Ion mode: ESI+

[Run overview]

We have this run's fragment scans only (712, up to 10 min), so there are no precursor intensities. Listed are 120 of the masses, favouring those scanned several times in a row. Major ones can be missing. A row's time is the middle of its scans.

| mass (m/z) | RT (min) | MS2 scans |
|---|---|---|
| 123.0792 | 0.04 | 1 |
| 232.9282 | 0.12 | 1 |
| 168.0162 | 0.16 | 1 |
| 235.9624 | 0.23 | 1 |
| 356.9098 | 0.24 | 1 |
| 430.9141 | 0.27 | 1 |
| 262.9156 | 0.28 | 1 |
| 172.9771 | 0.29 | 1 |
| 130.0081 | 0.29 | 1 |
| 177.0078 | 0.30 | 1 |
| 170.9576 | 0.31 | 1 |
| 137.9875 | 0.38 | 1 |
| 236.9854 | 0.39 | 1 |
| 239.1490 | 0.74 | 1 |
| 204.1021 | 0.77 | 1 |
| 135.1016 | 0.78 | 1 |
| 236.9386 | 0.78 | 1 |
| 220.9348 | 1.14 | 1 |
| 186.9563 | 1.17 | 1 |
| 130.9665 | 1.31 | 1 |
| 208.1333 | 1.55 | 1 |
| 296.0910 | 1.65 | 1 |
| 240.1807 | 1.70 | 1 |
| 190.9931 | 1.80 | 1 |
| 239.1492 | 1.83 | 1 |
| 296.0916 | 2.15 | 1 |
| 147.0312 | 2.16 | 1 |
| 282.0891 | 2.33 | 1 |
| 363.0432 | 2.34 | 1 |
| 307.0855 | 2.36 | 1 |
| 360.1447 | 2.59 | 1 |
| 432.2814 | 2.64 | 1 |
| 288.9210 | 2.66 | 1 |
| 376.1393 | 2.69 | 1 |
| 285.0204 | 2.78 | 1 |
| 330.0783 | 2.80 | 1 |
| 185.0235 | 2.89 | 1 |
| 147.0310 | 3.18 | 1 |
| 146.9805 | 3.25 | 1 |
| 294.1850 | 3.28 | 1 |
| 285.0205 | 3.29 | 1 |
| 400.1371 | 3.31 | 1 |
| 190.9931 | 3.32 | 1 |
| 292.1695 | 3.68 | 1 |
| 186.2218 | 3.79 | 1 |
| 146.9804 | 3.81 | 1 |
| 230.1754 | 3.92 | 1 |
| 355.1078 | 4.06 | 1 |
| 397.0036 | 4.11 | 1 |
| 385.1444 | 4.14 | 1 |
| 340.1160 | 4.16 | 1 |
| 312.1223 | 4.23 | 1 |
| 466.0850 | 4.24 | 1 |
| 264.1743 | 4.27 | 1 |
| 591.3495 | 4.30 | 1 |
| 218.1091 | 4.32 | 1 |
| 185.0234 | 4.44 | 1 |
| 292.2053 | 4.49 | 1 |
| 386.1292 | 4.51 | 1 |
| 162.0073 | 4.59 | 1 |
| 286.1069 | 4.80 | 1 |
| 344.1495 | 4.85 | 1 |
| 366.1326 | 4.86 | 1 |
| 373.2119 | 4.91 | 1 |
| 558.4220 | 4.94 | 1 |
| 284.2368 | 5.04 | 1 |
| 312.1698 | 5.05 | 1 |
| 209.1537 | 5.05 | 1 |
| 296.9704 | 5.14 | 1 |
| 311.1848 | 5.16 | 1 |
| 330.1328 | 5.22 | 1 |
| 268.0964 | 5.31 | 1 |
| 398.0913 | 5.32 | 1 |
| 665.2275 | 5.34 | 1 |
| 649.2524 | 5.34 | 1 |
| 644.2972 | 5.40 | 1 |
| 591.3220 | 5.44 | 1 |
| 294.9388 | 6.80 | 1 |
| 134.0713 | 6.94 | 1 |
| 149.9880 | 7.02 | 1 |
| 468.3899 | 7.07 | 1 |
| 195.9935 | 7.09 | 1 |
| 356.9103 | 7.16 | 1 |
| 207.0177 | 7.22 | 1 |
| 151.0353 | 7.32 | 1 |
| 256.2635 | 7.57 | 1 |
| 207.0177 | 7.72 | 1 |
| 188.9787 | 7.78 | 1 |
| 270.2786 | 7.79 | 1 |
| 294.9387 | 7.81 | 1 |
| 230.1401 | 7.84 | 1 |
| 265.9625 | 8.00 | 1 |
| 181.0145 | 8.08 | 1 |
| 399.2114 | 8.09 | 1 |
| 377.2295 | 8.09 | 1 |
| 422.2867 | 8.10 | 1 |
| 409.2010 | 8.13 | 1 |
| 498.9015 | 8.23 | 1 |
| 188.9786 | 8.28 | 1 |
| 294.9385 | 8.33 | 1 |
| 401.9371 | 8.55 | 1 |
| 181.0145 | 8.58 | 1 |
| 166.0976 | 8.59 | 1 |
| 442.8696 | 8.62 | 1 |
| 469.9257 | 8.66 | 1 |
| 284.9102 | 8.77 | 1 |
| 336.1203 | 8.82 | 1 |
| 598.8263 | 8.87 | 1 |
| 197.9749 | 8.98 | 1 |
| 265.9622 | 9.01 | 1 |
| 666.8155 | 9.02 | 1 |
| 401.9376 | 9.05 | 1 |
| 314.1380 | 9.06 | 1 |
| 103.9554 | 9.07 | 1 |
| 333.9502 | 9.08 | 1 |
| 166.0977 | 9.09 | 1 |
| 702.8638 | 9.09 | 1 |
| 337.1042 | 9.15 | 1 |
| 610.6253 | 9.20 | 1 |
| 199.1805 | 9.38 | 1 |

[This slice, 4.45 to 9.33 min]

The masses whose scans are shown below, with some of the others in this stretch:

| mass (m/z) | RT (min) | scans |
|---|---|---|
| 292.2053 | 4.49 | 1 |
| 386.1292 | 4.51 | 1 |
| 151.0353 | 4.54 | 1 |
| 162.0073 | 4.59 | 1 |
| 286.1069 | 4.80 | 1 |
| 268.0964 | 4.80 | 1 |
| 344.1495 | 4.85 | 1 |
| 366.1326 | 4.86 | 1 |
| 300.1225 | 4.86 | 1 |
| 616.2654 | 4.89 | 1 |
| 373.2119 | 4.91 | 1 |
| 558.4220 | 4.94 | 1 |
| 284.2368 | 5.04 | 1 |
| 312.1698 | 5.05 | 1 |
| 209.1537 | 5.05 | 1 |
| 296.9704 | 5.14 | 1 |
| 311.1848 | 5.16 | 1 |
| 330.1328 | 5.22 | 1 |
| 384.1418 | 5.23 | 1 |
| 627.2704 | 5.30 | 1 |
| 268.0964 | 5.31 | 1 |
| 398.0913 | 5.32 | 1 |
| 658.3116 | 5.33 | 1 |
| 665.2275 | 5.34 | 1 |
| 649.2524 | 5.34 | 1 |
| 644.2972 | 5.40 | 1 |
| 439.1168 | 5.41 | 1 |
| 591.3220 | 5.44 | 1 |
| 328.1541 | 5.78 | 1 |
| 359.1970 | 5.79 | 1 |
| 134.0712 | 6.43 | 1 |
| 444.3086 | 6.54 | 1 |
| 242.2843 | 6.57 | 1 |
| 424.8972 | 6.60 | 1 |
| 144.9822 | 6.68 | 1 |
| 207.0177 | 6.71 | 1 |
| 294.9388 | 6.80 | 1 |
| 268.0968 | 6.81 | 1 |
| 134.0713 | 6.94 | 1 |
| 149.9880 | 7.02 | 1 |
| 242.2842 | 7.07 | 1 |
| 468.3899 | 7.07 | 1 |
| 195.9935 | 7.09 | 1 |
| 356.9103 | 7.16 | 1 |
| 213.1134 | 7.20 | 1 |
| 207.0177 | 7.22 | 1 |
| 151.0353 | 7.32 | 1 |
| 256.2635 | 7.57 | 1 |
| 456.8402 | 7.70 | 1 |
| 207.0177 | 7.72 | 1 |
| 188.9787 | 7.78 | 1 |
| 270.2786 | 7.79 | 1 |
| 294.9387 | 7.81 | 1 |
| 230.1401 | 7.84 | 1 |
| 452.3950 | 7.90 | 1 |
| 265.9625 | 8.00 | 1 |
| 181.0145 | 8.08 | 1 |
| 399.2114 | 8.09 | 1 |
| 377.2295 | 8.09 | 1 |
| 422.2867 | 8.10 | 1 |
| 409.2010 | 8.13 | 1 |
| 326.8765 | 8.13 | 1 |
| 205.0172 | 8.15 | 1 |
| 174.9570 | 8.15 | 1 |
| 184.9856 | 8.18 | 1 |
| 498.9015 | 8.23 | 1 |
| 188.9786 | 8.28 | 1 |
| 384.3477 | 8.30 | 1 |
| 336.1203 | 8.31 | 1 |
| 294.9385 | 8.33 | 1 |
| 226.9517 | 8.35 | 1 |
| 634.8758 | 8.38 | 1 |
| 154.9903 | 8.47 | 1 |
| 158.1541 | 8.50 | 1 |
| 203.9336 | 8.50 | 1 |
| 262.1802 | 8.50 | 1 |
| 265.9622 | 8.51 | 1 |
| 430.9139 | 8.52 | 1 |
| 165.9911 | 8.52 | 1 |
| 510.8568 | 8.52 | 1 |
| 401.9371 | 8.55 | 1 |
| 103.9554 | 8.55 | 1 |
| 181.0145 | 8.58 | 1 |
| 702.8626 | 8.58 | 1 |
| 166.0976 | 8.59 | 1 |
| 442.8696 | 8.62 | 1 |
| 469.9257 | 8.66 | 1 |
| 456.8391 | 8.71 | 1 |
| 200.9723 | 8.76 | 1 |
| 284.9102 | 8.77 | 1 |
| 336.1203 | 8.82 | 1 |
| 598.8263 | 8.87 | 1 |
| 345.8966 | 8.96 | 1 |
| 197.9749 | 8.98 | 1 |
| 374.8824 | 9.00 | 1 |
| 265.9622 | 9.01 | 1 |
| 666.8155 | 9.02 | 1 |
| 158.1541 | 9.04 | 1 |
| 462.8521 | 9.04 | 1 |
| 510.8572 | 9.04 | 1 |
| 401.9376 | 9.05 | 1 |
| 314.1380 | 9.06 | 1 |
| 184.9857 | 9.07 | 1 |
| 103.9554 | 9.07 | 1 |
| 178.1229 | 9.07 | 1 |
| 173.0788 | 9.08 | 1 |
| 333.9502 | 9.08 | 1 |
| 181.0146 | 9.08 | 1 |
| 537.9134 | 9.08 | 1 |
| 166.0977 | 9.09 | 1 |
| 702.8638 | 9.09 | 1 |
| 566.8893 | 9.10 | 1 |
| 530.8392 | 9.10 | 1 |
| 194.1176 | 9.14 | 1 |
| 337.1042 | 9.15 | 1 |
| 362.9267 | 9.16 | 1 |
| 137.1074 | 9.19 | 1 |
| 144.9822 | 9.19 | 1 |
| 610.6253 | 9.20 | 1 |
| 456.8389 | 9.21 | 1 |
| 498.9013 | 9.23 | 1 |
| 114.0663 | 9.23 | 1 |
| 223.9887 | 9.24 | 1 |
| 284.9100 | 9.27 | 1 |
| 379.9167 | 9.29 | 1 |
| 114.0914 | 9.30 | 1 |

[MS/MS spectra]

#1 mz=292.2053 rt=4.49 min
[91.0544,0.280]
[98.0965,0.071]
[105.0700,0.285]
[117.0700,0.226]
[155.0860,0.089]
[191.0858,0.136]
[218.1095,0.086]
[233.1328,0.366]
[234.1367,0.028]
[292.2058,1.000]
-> C21H26N+; most likely C21H25N as [M+H]+. No structure assigned.
Possible structures (probability):
- CCN(C)CCC=C1c2ccccc2CCc2ccccc21 as [M+H]+: 44%
- CC(C)NCCC=C1c2ccccc2CCc2ccccc21 as [M+H]+: 17%
- C[N+](C)(C)CCC=C1c2ccccc2CCc2ccccc21 as [M]+: 6%
- none of these: 33%
Assigned peaks:
- 292.2058 C21H26N+ (precursor)
- 233.1328 C18H17+ (loss of C3H9N)
- 218.1095 C17H14+•
- 191.0858 C15H11+
- 155.0860 C12H11+
- 117.0700 C9H9+
- 105.0700 C8H9+
- 98.0965 C6H12N+
- 91.0544 C7H7+

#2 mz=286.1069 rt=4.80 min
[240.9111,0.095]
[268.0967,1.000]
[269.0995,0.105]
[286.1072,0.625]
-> Tentatively Coumarin 343, O=C(O)c1cc2cc3c4c(c2oc1=O)CCCN4CCC3 or a related isomer (C16H15NO4, [M+H]+).
Possible structures for C16H15NO4 [M+H]+ (probability):
- Coumarin 343, O=C(O)c1cc2cc3c4c(c2oc1=O)CCCN4CCC3: 45%
- none of these: 55%
Assigned peaks:
- 286.1072 C16H16NO4+ (precursor)
- 268.0967 C16H14NO3+ (loss of H2O)

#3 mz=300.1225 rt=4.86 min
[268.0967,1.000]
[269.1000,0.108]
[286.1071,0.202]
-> C17H18NO4+; most likely C17H17NO4 as [M+H]+. No structure assigned. Likely class: Coumarins and derivatives.
Possible structures for C17H17NO4 [M+H]+ (probability):
- COC(=O)c1cc2cc3c4c(c2oc1=O)CCCN4CCC3 (in silico): 20%
- none of these: 80%
Assigned peaks:
- 286.1071 C16H16NO4+ (loss of CH2)
- 268.0967 C16H14NO3+ (loss of CH4O)

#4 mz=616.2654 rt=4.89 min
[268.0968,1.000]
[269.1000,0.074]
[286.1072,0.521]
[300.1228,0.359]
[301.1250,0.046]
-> Appears at about the same time as scan 3, and the two masses fit one molecule, C17H17NO4, as [M+H]+ there and [2M+NH4]+ here. The ion is then C34H38N3O8+.
Assigned peaks:
- 300.1228 C17H18NO4+
- 286.1072 C16H16NO4+
- 268.0968 C16H14NO3+

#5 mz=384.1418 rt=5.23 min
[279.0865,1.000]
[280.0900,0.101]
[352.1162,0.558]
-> Ion formula probably C19H23NNaO6+. This ion alone may not settle the call.
Assigned peaks:
- 352.1162 C18H19NNaO5+ (loss of CH4O)
- 279.0865 C14H15O6+

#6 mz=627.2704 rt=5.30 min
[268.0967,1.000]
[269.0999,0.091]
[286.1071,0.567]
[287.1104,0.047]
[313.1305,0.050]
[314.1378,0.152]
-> Ion formula C36H39N2O8+; adduct and structure open. Likely class: Coumarins and derivatives.
Assigned peaks:
- 286.1071 C16H16NO4+
- 268.0967 C16H14NO3+

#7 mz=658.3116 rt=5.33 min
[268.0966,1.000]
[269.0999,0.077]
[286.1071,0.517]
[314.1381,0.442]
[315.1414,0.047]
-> Unassigned.

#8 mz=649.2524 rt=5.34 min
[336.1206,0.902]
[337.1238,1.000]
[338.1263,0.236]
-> Ion formula C36H38N2NaO8+; adduct and structure open. This ion alone may not settle the call.

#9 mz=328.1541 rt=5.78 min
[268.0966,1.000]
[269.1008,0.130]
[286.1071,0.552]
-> C19H22NO4+; most likely C19H21NO4 as [M+H]+. No structure assigned.
Possible structures for C19H21NO4 [M+H]+ (probability):
- CC(C)OC(=O)c1cc2cc3c4c(c2oc1=O)CCCN4CCC3: 46%
- CCCOC(=O)c1cc2cc3c4c(c2oc1=O)CCCN4CCC3 (in silico): 3%
- none of these: 51%
Assigned peaks:
- 286.1071 C16H16NO4+ (loss of C3H6)
- 268.0966 C16H14NO3+ (loss of C3H8O)

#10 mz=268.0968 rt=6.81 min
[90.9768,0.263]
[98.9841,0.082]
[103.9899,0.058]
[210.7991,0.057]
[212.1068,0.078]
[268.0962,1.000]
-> Ion formula probably C16H14NO3+.

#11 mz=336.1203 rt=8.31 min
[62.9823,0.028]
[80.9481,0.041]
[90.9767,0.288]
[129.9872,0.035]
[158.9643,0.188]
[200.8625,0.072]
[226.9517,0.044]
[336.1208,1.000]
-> Ion formula C18H19NNaO4+; adduct and structure open. This ion alone may not settle the call.

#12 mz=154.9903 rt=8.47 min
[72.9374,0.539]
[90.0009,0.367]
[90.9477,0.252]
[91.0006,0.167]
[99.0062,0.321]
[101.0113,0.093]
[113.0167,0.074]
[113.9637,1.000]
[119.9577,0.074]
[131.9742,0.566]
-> Probably not a sample metabolite as such: iron adduct ion, FeC4H7N2O+.

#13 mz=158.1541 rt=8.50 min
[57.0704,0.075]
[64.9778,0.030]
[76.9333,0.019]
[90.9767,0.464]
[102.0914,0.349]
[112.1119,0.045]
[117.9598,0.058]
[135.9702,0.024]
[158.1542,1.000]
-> C9H20NO+; most likely C9H19NO as [M+H]+. No structure assigned.

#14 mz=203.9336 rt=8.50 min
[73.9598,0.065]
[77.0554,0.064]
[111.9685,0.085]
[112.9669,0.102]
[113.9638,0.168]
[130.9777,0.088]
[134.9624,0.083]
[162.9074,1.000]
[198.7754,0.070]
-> Reads as inorganic or metal-containing ion.

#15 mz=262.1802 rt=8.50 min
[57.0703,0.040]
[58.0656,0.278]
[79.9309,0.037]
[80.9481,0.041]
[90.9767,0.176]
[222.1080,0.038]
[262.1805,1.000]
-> Ion formula C16H24NO2+; adduct and structure open. A better scan would help confirm this.
Possible structures for C16H25NO3 [M+H-H2O]+ (probability):
- Axomadol, COc1cccc(C2(O)CC(O)CCC2CN(C)C)c1: 28%
- none of these: 72%
Assigned peaks:
- 262.1805 C16H24NO2+ (precursor)
- 58.0656 C3H8N+
- 57.0703 C4H9+

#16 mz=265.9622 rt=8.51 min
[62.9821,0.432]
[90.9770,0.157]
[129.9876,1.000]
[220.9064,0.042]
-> Reads as inorganic or metal-containing ion.

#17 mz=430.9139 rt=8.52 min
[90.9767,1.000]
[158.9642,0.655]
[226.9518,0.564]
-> Reads as salt cluster ion.

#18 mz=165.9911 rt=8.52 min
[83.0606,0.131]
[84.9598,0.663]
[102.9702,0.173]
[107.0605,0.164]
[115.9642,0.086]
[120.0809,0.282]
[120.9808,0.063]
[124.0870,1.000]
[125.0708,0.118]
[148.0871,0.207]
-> No confident match or formula.

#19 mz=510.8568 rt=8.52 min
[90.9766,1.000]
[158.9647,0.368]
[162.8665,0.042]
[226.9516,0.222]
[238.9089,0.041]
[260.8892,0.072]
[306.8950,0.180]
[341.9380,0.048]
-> Reads as inorganic or metal-containing ion.

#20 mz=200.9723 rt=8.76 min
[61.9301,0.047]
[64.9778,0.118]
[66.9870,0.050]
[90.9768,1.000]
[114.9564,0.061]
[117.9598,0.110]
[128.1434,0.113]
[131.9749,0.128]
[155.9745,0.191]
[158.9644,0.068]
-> Reads as inorganic or metal-containing ion.

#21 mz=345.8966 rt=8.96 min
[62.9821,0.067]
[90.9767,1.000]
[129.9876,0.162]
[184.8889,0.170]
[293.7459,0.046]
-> Reads as inorganic or metal-containing ion.

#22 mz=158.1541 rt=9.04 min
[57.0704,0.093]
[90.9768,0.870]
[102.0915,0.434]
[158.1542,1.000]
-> C9H20NO+; most likely C9H19NO as [M+H]+. No structure assigned.

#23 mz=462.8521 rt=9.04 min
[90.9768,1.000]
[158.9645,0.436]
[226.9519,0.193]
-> Probably not a sample metabolite as such: salt cluster ion, C4H8O10Cl2Na6K+.

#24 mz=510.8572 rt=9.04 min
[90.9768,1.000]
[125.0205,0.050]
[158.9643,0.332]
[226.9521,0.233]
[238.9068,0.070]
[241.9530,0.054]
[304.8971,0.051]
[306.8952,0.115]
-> Reads as inorganic or metal-containing ion.

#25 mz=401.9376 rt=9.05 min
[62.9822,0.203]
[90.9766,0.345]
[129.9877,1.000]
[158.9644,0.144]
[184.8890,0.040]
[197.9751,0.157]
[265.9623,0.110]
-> Reads as inorganic or metal-containing ion.

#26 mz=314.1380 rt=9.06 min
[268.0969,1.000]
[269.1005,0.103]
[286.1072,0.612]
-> [M+H]+ of C18H19NO4, probably Coumarin 314, CCOC(=O)c1cc2cc3c4c(c2oc1=O)CCCN4CCC3. Likely class: Coumarins and derivatives.
Possible structures for C18H19NO4 [M+H]+ (probability):
- Coumarin 314, CCOC(=O)c1cc2cc3c4c(c2oc1=O)CCCN4CCC3: 87%
- none of these: 13%
Assigned peaks:
- 286.1072 C16H16NO4+ (loss of C2H4)
- 268.0969 C16H14NO3+ (loss of C2H6O)

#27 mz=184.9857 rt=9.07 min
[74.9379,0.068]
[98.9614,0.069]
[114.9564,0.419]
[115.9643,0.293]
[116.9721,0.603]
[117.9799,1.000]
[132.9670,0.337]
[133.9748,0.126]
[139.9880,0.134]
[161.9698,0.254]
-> Reads as inorganic or metal-containing ion.

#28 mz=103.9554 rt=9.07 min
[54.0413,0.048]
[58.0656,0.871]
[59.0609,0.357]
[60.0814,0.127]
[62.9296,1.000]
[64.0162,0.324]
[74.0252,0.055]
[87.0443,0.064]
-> No annotation.

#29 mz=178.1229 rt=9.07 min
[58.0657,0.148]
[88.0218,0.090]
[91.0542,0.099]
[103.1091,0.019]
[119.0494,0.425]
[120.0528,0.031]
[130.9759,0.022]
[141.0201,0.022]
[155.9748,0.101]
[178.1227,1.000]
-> Ion formula C11H16NO+; adduct and structure open. A better scan would help confirm this.
Possible structures for C11H16NO [M]+ (probability):
- (2-formylphenyl)methyl-trimethylazanium, C[N+](C)(C)Cc1ccccc1C=O: 23%
- trimethyl(phenacyl)azanium, C[N+](C)(C)CC(=O)c1ccccc1: 15%
- (3-formylphenyl)methyl-trimethylazanium, C[N+](C)(C)Cc1cccc(C=O)c1: 8%
- (4-formylphenyl)methyl-trimethylazanium, C[N+](C)(C)Cc1ccc(C=O)cc1: 4%
- none of these: 50%
Assigned peaks:
- 178.1227 C11H16NO+ (precursor)
- 119.0494 C8H7O+ (loss of C3H9N)
- 91.0542 C7H7+ (loss of C4H9NO)
- 58.0657 C3H8N+

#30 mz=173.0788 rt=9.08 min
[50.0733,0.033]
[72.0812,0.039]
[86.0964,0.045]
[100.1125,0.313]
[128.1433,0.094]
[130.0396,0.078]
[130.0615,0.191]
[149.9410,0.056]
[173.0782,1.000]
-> Unknown.

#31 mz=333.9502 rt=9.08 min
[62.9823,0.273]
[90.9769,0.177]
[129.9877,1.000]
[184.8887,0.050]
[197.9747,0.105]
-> Reads as inorganic or metal-containing ion.

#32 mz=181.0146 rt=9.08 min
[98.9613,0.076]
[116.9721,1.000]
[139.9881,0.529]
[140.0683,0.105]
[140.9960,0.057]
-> Reads as inorganic or metal-containing ion.

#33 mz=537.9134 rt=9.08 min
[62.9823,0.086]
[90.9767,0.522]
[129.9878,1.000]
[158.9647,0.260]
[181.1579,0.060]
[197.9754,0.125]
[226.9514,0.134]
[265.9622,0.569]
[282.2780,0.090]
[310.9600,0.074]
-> Reads as inorganic or metal-containing ion.

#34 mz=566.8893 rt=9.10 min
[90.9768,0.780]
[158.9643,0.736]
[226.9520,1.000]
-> Reads as salt cluster ion.

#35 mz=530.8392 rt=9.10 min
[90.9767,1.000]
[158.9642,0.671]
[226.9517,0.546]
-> Probably not a sample metabolite as such: salt cluster ion, C5H9O12Cl2Na7K+.

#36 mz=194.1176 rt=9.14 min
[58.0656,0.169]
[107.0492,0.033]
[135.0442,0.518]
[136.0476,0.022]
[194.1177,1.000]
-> [M]+ of C11H16NO2; best candidate, uncertain: (4-carboxyphenyl)methyl-trimethylazanium, C[N+](C)(C)Cc1ccc(C(=O)O)cc1.
Possible structures for C11H16NO2 [M]+ (probability):
- (4-carboxyphenyl)methyl-trimethylazanium, C[N+](C)(C)Cc1ccc(C(=O)O)cc1: 58%
- (3-carboxyphenyl)methyl-trimethylazanium, C[N+](C)(C)Cc1cccc(C(=O)O)c1: 6%
- none of these: 36%
Assigned peaks:
- 194.1177 C11H16NO2+ (precursor)
- 135.0442 C8H7O2+ (loss of C3H9N)
- 107.0492 C7H7O+ (loss of C4H9NO)
- 58.0656 C3H8N+

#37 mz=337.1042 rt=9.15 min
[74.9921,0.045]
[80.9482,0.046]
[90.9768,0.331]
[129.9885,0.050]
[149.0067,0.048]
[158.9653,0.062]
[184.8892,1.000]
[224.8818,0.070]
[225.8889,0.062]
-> Ion formula C18H18NaO5+; adduct and structure open. This ion alone may not settle the call. Some main peaks are unassigned, so the spectrum may be mixed.

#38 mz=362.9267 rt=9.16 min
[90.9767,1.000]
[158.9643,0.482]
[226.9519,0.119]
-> Reads as salt cluster ion.

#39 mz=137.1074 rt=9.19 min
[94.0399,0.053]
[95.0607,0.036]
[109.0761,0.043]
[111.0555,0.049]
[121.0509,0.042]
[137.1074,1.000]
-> C8H13N2+; most likely C8H12N2 as [M+H]+. No structure assigned.

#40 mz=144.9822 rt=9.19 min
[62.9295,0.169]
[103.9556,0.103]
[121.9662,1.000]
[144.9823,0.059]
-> Reads as inorganic or metal-containing ion.

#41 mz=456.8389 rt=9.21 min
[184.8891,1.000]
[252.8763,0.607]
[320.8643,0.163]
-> Reads as inorganic or metal-containing ion.

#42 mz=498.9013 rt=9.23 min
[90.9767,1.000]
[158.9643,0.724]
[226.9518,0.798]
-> Reads as salt cluster ion.

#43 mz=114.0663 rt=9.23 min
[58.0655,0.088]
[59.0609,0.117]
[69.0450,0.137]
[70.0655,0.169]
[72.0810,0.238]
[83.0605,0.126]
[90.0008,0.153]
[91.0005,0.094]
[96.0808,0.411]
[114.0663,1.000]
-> Ion formula probably C4H8N3O+.

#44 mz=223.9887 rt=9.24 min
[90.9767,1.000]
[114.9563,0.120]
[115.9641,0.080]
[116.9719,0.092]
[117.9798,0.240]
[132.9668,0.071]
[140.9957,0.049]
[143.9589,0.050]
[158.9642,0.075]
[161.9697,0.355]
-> Reads as inorganic or metal-containing ion.

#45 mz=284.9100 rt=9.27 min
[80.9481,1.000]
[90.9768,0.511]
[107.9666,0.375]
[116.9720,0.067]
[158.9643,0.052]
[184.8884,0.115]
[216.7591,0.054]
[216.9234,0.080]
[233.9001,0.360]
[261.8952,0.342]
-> Reads as inorganic or metal-containing ion.

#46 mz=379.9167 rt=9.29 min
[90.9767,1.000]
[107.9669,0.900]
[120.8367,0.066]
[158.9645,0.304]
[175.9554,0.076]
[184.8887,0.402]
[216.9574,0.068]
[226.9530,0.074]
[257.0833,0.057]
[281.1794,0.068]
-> Reads as inorganic or metal-containing ion.

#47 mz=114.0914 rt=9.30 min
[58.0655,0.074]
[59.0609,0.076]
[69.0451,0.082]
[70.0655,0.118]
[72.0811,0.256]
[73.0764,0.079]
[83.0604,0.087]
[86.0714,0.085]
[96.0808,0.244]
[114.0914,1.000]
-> C6H12NO+; most likely C6H11NO as [M+H]+. No structure assigned.
Possible structures for C6H11NO [M+H]+ (probability):
- Caprolactam, OC1=NCCCCC1: 25%
- 3-iminohexan-2-one, CCCC(=N)C(C)=O: 6%
- none of these: 69%
Assigned peaks:
- 114.0914 C6H12NO+ (precursor)
- 96.0808 C6H10N+ (loss of H2O)
- 72.0811 C4H10N+ (loss of C2H2O)
- 70.0655 C4H8N+ (loss of C2H4O)
- 58.0655 C3H8N+ (loss of C3H4O)

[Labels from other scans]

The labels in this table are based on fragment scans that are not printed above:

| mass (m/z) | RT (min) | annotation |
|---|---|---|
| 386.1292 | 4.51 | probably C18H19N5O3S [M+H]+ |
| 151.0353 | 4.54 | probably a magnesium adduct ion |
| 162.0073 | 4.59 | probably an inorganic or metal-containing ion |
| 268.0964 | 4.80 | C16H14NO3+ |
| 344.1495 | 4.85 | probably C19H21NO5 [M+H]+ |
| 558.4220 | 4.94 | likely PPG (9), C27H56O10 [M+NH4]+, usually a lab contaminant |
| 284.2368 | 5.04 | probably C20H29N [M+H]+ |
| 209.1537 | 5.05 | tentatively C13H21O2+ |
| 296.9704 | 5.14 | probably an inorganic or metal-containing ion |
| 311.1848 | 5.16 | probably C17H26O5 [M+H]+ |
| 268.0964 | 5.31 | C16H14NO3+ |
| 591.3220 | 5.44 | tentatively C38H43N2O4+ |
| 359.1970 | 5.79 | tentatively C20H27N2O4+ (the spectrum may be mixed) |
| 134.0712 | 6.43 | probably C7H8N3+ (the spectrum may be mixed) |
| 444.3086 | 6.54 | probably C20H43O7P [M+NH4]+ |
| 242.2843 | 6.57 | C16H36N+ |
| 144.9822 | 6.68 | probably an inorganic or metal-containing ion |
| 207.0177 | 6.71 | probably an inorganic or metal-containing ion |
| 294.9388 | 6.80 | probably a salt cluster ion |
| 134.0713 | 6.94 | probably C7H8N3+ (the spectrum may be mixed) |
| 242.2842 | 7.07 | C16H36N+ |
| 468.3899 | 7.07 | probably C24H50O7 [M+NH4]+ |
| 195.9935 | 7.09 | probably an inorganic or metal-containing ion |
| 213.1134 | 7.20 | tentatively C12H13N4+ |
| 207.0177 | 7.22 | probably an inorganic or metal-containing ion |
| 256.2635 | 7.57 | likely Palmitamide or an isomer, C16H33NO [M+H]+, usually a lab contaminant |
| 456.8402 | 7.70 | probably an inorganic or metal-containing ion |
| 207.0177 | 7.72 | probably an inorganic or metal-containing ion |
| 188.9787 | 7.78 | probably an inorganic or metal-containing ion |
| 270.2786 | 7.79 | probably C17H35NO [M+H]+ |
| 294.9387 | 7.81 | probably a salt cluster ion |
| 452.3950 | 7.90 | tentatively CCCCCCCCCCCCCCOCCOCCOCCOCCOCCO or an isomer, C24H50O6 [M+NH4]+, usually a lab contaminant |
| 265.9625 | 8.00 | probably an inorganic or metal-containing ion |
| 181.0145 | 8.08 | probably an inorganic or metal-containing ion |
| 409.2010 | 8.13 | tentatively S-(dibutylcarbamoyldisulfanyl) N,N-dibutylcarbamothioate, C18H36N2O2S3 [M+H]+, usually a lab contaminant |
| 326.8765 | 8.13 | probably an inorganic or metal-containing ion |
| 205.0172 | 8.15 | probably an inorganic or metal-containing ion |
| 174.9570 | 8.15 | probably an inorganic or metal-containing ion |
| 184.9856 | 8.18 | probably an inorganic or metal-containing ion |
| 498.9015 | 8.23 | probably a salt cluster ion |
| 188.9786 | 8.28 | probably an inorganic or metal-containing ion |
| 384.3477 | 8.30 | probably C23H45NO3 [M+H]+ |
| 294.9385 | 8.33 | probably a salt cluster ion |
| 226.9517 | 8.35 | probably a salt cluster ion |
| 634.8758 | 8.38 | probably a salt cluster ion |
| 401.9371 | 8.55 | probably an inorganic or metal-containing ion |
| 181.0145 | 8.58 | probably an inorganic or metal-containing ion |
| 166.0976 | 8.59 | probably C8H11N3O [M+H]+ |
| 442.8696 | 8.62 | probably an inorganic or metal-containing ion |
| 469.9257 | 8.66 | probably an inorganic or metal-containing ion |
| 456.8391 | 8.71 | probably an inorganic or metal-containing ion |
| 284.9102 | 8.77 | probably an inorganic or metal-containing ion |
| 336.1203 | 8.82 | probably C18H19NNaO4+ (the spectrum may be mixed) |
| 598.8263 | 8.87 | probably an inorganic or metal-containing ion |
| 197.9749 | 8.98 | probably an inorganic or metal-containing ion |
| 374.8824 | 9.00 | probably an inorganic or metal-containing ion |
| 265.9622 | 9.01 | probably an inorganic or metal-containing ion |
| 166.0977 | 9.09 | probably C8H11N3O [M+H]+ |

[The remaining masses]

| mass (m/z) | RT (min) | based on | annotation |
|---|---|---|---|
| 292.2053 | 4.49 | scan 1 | probably C21H25N [M+H]+ |
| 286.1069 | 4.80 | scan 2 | tentatively Coumarin 343 or an isomer, C16H15NO4 [M+H]+, usually a lab contaminant |
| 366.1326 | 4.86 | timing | probably [M+Na]+ of the molecule that gives 344.1495 (C19H21NO5) |
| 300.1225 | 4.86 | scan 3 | probably C17H17NO4 [M+H]+ |
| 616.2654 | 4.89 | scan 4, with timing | probably [2M+NH4]+ of the molecule that gives 300.1225 (C17H17NO4) |
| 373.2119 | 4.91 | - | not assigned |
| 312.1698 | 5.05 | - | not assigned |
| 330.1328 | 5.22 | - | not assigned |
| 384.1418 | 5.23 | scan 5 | tentatively C19H23NNaO6+ |
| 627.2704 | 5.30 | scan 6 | C36H39N2O8+ |
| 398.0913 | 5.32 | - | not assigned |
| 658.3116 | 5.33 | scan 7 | not assigned |
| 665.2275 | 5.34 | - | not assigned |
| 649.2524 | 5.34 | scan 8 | probably C36H38N2NaO8+ |
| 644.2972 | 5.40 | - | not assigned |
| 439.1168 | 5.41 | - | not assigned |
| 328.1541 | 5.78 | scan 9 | probably C19H21NO4 [M+H]+ |
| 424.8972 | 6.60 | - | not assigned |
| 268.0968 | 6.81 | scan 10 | tentatively C16H14NO3+ |
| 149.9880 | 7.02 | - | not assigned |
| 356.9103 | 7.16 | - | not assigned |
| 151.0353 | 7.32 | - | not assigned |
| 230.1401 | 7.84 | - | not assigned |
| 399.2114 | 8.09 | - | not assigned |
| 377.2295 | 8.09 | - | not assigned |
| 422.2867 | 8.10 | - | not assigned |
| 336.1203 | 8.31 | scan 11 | probably C18H19NNaO4+ |
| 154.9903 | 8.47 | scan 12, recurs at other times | probably an iron adduct ion (perhaps background, or a peak's tail) |
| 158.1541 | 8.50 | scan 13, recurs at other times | probably C9H19NO [M+H]+ (perhaps background, or a peak's tail) |
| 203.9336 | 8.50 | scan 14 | probably an inorganic or metal-containing ion |
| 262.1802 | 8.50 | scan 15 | probably C16H24NO2+ |
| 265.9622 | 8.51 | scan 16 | probably an inorganic or metal-containing ion |
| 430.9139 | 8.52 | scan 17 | probably a salt cluster ion |
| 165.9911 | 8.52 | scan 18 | not assigned |
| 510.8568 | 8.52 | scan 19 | probably an inorganic or metal-containing ion |
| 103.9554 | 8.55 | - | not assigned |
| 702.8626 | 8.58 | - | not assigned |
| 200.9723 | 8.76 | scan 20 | probably an inorganic or metal-containing ion |
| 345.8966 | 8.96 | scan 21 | probably an inorganic or metal-containing ion |
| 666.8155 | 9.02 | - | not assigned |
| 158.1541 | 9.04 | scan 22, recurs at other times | probably C9H19NO [M+H]+ (perhaps background, or a peak's tail) |
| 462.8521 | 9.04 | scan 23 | probably a salt cluster ion |
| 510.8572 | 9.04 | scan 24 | probably an inorganic or metal-containing ion |
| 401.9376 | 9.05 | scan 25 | probably an inorganic or metal-containing ion |
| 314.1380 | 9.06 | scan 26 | likely Coumarin 314, C18H19NO4 [M+H]+, usually a lab contaminant |
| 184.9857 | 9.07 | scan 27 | probably an inorganic or metal-containing ion |
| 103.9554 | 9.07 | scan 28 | not assigned |
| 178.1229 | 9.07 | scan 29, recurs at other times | probably C11H16NO+ (perhaps background, or a peak's tail) |
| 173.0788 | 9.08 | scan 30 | not assigned |
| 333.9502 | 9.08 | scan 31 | probably an inorganic or metal-containing ion |
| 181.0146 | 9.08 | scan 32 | probably an inorganic or metal-containing ion |
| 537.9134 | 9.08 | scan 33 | probably an inorganic or metal-containing ion |
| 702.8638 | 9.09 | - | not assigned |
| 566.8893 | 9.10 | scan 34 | probably a salt cluster ion |
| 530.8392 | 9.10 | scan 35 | probably a salt cluster ion |
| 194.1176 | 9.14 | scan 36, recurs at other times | tentatively (4-carboxyphenyl)methyl-trimethylazanium, C11H16NO2 [M]+, usually a lab contaminant (perhaps background, or a peak's tail) |
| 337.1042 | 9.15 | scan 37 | probably C18H18NaO5+ (the spectrum may be mixed) |
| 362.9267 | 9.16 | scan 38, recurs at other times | probably a salt cluster ion (perhaps background, or a peak's tail) |
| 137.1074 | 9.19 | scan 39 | probably C8H12N2 [M+H]+ |
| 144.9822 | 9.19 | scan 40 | probably an inorganic or metal-containing ion |
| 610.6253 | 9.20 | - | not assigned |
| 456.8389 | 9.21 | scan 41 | probably an inorganic or metal-containing ion |
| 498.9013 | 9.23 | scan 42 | probably a salt cluster ion |
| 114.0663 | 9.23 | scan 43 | tentatively C4H8N3O+ |
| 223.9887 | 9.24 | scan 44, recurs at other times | probably an inorganic or metal-containing ion (perhaps background, or a peak's tail) |
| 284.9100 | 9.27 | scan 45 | probably an inorganic or metal-containing ion |
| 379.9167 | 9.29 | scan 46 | probably an inorganic or metal-containing ion |
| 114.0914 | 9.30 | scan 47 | probably C6H11NO [M+H]+ |

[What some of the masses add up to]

- At 4.85 min, 2 masses probably come from one molecule, C19H21NO5: 344.1495 [M+H]+ and 366.1326 [M+Na]+.
- At 4.86 min, 2 masses probably come from one molecule, C17H17NO4: 300.1225 [M+H]+ and 616.2654 [2M+NH4]+.